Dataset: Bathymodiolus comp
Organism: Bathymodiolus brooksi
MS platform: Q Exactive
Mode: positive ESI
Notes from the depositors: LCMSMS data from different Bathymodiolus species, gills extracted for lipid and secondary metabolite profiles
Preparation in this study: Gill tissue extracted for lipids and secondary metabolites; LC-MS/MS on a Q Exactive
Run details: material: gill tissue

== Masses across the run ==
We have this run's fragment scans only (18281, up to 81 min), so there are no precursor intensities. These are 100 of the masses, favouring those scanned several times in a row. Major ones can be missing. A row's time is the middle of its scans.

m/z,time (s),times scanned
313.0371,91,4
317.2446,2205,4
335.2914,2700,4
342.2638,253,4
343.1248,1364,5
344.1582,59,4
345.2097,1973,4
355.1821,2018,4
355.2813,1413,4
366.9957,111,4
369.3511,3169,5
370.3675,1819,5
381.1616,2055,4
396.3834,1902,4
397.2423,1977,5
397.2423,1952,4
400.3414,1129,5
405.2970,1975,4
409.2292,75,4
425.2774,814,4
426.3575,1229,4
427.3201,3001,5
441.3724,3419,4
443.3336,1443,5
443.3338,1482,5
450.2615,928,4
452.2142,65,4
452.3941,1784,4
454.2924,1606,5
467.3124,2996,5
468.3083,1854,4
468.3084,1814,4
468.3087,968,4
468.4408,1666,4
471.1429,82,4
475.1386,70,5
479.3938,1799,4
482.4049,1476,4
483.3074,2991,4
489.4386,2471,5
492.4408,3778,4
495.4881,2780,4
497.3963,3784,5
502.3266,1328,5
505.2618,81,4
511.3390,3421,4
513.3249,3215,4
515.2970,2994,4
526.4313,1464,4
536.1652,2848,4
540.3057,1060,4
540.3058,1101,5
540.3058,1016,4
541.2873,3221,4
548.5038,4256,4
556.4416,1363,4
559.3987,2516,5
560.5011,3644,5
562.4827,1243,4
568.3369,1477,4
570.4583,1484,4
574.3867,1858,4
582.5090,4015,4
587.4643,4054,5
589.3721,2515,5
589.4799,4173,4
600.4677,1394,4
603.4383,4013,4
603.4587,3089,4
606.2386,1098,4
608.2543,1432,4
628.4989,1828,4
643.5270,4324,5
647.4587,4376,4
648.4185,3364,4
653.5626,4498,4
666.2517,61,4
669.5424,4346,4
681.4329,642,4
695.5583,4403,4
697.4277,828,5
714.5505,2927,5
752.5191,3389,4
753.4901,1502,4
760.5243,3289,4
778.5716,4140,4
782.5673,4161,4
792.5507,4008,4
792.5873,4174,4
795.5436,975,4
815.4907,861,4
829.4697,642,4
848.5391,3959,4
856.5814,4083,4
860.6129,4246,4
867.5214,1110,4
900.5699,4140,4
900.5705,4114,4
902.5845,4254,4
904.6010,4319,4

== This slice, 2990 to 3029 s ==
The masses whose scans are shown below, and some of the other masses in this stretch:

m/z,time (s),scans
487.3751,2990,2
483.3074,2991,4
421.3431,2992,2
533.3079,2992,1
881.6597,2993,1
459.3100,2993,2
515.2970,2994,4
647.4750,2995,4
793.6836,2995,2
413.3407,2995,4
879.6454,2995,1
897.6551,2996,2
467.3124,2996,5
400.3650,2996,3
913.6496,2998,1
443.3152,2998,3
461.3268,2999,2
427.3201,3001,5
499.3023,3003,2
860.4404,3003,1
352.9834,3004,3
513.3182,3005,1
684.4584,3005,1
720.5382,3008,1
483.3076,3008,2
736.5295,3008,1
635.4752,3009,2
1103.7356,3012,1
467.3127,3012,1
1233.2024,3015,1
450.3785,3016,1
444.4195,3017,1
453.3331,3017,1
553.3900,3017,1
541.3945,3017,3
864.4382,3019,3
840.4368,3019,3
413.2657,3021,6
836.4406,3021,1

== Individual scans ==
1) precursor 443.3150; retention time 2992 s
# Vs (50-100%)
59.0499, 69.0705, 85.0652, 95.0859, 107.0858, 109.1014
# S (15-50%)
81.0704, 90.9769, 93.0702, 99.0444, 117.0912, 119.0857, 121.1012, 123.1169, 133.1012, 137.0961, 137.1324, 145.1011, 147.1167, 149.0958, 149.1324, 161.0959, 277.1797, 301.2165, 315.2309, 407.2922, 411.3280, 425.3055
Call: Ion formula C28H43O4+; adduct and structure open.
Peaks:
- 59.0499 C3H7O+
- 69.0705 C5H9+
- 81.0704 C6H9+
- 85.0652 C5H9O+
- 93.0702 C7H9+
- 95.0859 C7H11+
- 99.0444 C5H7O2+
- 107.0858 C8H11+
- 109.1014 C8H13+
- 117.0912 C6H13O2+
- 119.0857 C9H11+
- 121.1012 C9H13+
- 123.1169 C9H15+
- 133.1012 C10H13+
- 137.0961 C9H13O+
- 137.1324 C10H17+
- 145.1011 C11H13+
- 147.1167 C11H15+
- 149.0958 C10H13O+
- 149.1324 C11H17+
- 161.0959 C11H13O+
- 277.1797 C17H25O3+
- 301.2165 C20H29O2+
- 425.3055 C28H41O3+

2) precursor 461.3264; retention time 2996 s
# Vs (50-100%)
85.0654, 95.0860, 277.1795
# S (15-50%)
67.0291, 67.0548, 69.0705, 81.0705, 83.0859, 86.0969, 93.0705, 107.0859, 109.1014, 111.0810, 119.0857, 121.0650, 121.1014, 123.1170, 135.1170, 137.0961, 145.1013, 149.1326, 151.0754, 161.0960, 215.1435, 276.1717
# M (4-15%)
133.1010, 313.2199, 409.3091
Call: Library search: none. Formula: undetermined. By mass alone: 149.1326 C11H17+, 145.1013 C11H13+, 137.0961 C9H13O+, 135.1170 C10H15+, 123.1170 C9H15+, 121.1014 C9H13+, 121.0650 C8H9O+, 119.0857 C9H11+, 111.0810 C7H11O+, 109.1014 C8H13+, 107.0859 C8H11+, 95.0860 C7H11+, 93.0705 C7H9+, 86.0969 C5H12N+, 85.0654 C5H9O+, 83.0859 C6H11+, 81.0705 C6H9+, 69.0705 C5H9+, 67.0548 C5H7+, 67.0291 C3H3N2+.

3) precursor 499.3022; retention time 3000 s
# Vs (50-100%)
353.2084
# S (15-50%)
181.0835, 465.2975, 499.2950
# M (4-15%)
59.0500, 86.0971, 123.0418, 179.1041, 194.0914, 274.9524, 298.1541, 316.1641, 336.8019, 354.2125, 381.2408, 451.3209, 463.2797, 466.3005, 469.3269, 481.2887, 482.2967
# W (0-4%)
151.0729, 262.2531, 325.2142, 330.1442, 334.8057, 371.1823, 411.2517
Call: Tentative composition C28H44NaO6+.

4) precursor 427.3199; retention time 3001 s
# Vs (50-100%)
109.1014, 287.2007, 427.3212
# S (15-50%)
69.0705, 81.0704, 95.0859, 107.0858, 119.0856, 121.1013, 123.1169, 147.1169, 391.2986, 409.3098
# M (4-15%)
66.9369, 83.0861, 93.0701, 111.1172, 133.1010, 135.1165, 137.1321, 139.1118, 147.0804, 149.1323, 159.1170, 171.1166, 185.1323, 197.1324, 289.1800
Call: Ion formula C28H43O3+; adduct and structure open.
Peaks:
- 69.0705 C5H9+
- 81.0704 C6H9+
- 83.0861 C6H11+
- 93.0701 C7H9+
- 95.0859 C7H11+
- 107.0858 C8H11+
- 109.1014 C8H13+
- 111.1172 C8H15+
- 119.0856 C9H11+
- 121.1013 C9H13+
- 123.1169 C9H15+
- 133.1010 C10H13+
- 135.1165 C10H15+
- 137.1321 C10H17+
- 139.1118 C9H15O+
- 147.0804 C10H11O+
- 147.1169 C11H15+
- 149.1323 C11H17+
- 159.1170 C12H15+
- 171.1166 C13H15+
- 185.1323 C14H17+
- 197.1324 C15H17+
- 287.2007 C19H27O2+
- 289.1800 C18H25O3+
- 427.3212 C28H43O3+ precursor

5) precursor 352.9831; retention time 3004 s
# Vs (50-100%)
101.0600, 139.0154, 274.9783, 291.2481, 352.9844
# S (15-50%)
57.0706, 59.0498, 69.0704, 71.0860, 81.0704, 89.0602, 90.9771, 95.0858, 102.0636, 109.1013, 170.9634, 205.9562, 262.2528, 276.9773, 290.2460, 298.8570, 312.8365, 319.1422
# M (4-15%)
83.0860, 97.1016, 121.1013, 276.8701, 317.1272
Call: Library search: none. Formula: undetermined. By mass alone: 121.1013 C9H13+, 109.1013 C8H13+, 101.0600 C5H9O2+, 97.1016 C7H13+, 95.0858 C7H11+, 89.0602 C4H9O2+, 83.0860 C6H11+, 81.0704 C6H9+, 71.0860 C5H11+, 69.0704 C5H9+, 59.0498 C3H7O+.

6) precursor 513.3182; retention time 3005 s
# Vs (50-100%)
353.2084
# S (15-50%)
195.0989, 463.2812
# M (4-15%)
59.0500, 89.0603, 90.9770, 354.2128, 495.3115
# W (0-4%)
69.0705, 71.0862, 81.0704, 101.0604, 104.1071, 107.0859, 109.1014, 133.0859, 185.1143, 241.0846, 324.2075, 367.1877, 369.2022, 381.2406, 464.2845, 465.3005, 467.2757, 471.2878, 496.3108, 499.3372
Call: Ion C29H46NaO6+, likely [M+Na]+ of C29H46O6; structure open.

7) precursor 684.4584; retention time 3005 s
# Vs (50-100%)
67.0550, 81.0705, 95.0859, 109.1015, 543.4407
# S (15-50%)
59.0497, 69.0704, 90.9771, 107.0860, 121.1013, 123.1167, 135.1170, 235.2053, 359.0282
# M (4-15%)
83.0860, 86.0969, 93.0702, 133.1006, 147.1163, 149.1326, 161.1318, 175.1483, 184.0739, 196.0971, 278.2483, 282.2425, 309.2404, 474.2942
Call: Tentative composition C37H67NO8P+.
Peaks:
- 59.0497 C3H7O+
- 67.0550 C5H7+
- 69.0704 C5H9+
- 81.0705 C6H9+
- 83.0860 C6H11+
- 86.0969 C5H12N+
- 93.0702 C7H9+
- 95.0859 C7H11+
- 107.0860 C8H11+
- 109.1015 C8H13+
- 121.1013 C9H13+
- 123.1167 C9H15+
- 133.1006 C10H13+
- 135.1170 C10H15+
- 147.1163 C11H15+
- 149.1326 C11H17+
- 175.1483 C13H19+
- 184.0739 C5H15NO4P+
- 196.0971 C10H14NO3+
- 235.2053 C16H27O+
- 278.2483 C18H32NO+
- 543.4407 C35H59O4+

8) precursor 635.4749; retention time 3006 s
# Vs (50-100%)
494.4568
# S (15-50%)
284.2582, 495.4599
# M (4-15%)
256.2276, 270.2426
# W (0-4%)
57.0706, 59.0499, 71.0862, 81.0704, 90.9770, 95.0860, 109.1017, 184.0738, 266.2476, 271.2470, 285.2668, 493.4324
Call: Probably PE-Cer 31:1;O3, C33H67N2O7P, as [M+H]+.
Peaks:
- 256.2276 C15H30NO2+
- 270.2426 C16H32NO2+
- 494.4568 C31H60NO3+

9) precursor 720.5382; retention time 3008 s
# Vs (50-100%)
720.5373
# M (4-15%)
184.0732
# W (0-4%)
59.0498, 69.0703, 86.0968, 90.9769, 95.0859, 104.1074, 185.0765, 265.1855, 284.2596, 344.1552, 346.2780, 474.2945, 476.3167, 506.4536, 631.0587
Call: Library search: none. Formula: undetermined. By mass alone: 104.1074 C5H14NO+, 86.0968 C5H12N+, 59.0498 C3H7O+.

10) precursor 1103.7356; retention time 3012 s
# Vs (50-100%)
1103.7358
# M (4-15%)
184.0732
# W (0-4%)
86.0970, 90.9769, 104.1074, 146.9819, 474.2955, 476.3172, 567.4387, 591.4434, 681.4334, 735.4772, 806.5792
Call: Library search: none. Formula: undetermined. By mass alone: 104.1074 C5H14NO+, 86.0970 C5H12N+.

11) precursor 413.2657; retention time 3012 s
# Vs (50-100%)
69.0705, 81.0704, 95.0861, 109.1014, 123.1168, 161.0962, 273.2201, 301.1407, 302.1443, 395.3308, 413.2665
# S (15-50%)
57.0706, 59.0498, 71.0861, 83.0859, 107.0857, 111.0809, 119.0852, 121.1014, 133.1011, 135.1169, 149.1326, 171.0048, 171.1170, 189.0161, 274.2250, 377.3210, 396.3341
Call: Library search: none. Formula: undetermined. By mass alone: 171.1170 C13H15+, 161.0962 C11H13O+, 149.1326 C11H17+, 135.1169 C10H15+, 133.1011 C10H13+, 123.1168 C9H15+, 121.1014 C9H13+, 111.0809 C7H11O+, 109.1014 C8H13+, 107.0857 C8H11+, 95.0861 C7H11+, 83.0859 C6H11+, 81.0704 C6H9+, 71.0861 C5H11+, 69.0705 C5H9+, 59.0498 C3H7O+.

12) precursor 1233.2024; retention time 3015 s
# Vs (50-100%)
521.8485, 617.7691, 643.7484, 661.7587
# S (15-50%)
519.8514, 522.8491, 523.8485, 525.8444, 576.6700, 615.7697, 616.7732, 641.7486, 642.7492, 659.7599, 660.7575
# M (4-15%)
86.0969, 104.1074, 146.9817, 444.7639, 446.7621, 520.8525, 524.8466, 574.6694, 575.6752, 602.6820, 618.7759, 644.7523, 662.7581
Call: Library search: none. Formula: undetermined. By mass alone: 104.1074 C5H14NO+, 86.0969 C5H12N+.

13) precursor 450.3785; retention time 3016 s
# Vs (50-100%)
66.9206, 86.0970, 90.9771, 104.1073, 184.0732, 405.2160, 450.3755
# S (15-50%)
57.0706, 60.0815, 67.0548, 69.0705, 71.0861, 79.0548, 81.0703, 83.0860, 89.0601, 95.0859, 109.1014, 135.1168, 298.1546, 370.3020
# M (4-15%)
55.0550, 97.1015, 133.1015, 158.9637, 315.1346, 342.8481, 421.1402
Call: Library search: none. Formula: undetermined. By mass alone: 135.1168 C10H15+, 133.1015 C10H13+, 109.1014 C8H13+, 104.1073 C5H14NO+, 97.1015 C7H13+, 95.0859 C7H11+, 89.0601 C4H9O2+, 86.0970 C5H12N+, 83.0860 C6H11+, 81.0703 C6H9+, 79.0548 C6H7+, 71.0861 C5H11+, 69.0705 C5H9+, 67.0548 C5H7+, 60.0815 C3H10N+.

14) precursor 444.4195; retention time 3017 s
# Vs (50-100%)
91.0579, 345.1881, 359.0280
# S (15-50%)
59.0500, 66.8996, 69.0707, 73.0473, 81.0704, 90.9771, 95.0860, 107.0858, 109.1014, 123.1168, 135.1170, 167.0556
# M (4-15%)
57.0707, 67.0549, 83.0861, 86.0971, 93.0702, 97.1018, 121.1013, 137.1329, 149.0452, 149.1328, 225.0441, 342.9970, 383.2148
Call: Ion C30H54NO+, likely [M+NH4]+ of C30H50O; structure open. Some main peaks are unassigned, so the spectrum may be mixed.

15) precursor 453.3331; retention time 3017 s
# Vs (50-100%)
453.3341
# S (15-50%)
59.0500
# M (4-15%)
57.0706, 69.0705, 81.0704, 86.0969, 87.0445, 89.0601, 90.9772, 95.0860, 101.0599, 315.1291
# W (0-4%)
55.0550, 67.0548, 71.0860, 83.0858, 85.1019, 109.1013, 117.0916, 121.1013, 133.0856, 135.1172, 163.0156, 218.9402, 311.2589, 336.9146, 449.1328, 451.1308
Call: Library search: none. Formula: undetermined. By mass alone: 135.1172 C10H15+, 121.1013 C9H13+, 117.0916 C6H13O2+, 109.1013 C8H13+, 101.0599 C5H9O2+, 95.0860 C7H11+, 89.0601 C4H9O2+, 87.0445 C4H7O2+, 86.0969 C5H12N+, 85.1019 C6H13+, 83.0858 C6H11+, 81.0704 C6H9+, 71.0860 C5H11+, 69.0705 C5H9+, 67.0548 C5H7+.

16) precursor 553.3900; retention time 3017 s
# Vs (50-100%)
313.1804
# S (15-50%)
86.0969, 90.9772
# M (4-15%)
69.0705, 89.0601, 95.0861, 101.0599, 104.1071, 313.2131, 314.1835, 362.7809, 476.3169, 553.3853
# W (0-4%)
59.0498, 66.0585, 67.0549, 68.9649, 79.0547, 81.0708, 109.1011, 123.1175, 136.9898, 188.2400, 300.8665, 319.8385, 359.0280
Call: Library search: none. Formula: undetermined. By mass alone: 104.1071 C5H14NO+, 101.0599 C5H9O2+, 95.0861 C7H11+, 89.0601 C4H9O2+, 86.0969 C5H12N+.

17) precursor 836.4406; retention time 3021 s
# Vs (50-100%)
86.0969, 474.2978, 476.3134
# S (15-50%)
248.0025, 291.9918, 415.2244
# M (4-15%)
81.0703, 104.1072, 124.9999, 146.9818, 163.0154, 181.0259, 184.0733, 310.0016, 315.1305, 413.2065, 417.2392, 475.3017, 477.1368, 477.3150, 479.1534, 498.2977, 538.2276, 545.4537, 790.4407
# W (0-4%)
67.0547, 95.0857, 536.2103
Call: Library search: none. Formula: undetermined. By mass alone: 104.1072 C5H14NO+, 86.0969 C5H12N+.

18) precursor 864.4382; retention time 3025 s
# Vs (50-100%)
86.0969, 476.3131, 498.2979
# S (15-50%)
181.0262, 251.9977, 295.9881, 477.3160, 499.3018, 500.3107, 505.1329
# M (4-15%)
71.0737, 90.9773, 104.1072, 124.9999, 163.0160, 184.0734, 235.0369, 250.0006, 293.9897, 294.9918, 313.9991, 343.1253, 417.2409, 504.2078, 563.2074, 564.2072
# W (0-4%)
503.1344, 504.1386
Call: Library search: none. Formula: undetermined. By mass alone: 104.1072 C5H14NO+, 86.0969 C5H12N+.

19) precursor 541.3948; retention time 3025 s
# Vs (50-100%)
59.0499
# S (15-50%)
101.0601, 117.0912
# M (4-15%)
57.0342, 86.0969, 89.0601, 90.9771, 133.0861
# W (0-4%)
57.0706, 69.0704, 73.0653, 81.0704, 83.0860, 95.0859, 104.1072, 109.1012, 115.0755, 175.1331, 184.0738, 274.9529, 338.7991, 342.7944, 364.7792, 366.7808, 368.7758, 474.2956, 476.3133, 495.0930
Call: Likely PPG (9), CC(O)COC(C)COC(C)COC(C)COC(C)COC(C)COC(C)COC(C)COC(C)CO (C27H56O10, [M+H]+). Class: Organooxygen compounds.
Candidates for C27H56O10 [M+H]+, with the chance of each:
- 71% PPG (9), CC(O)COC(C)COC(C)COC(C)COC(C)COC(C)COC(C)COC(C)COC(C)CO
- 29% not listed
Peaks:
- 57.0342 C3H5O+
- 59.0499 C3H7O+
- 89.0601 C4H9O2+
- 101.0601 C5H9O2+
- 117.0912 C6H13O2+
- 133.0861 C6H13O3+

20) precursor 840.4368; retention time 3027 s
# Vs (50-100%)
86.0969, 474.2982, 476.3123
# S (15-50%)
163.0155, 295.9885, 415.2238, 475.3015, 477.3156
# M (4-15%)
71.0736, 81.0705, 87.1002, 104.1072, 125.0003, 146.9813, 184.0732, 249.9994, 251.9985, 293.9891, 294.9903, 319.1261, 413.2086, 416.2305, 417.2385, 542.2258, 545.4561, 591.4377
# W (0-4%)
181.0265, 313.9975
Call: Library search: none. Formula: undetermined. By mass alone: 104.1072 C5H14NO+, 86.0969 C5H12N+, 81.0705 C6H9+.

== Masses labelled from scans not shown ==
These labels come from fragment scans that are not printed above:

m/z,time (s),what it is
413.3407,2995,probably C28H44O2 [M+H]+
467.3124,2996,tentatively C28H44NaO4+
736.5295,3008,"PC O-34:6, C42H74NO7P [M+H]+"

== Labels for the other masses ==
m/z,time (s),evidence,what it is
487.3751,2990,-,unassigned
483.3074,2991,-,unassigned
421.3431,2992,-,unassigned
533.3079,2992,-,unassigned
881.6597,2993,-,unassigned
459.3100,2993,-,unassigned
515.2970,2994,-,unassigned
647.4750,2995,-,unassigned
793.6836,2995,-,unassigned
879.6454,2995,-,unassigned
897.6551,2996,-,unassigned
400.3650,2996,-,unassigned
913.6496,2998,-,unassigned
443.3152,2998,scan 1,C28H43O4+
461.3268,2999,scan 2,unassigned
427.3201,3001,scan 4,C28H43O3+
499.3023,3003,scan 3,tentatively C28H44NaO6+
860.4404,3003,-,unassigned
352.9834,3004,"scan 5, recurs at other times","unassigned (perhaps background, or a peak's tail)"
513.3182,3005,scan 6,probably C29H46O6 [M+Na]+
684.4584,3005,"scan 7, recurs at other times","tentatively C37H67NO8P+ (perhaps background, or a peak's tail)"
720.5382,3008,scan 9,unassigned
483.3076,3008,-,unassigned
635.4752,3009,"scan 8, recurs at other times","likely PE-Cer 31:1;O3, C33H67N2O7P [M+H]+ (perhaps background, or a peak's tail)"
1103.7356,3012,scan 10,unassigned
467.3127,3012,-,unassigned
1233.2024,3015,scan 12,unassigned
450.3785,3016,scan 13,unassigned
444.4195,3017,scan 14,probably C30H50O [M+NH4]+ (the spectrum may be mixed)
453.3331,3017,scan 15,unassigned
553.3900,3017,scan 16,unassigned
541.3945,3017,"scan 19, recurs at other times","likely PPG (9), C27H56O10 [M+H]+, usually a lab contaminant (perhaps background, or a peak's tail)"
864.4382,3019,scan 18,unassigned
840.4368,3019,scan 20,unassigned
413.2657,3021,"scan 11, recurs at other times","unassigned (perhaps background, or a peak's tail)"
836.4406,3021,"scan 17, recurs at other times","unassigned (perhaps background, or a peak's tail)"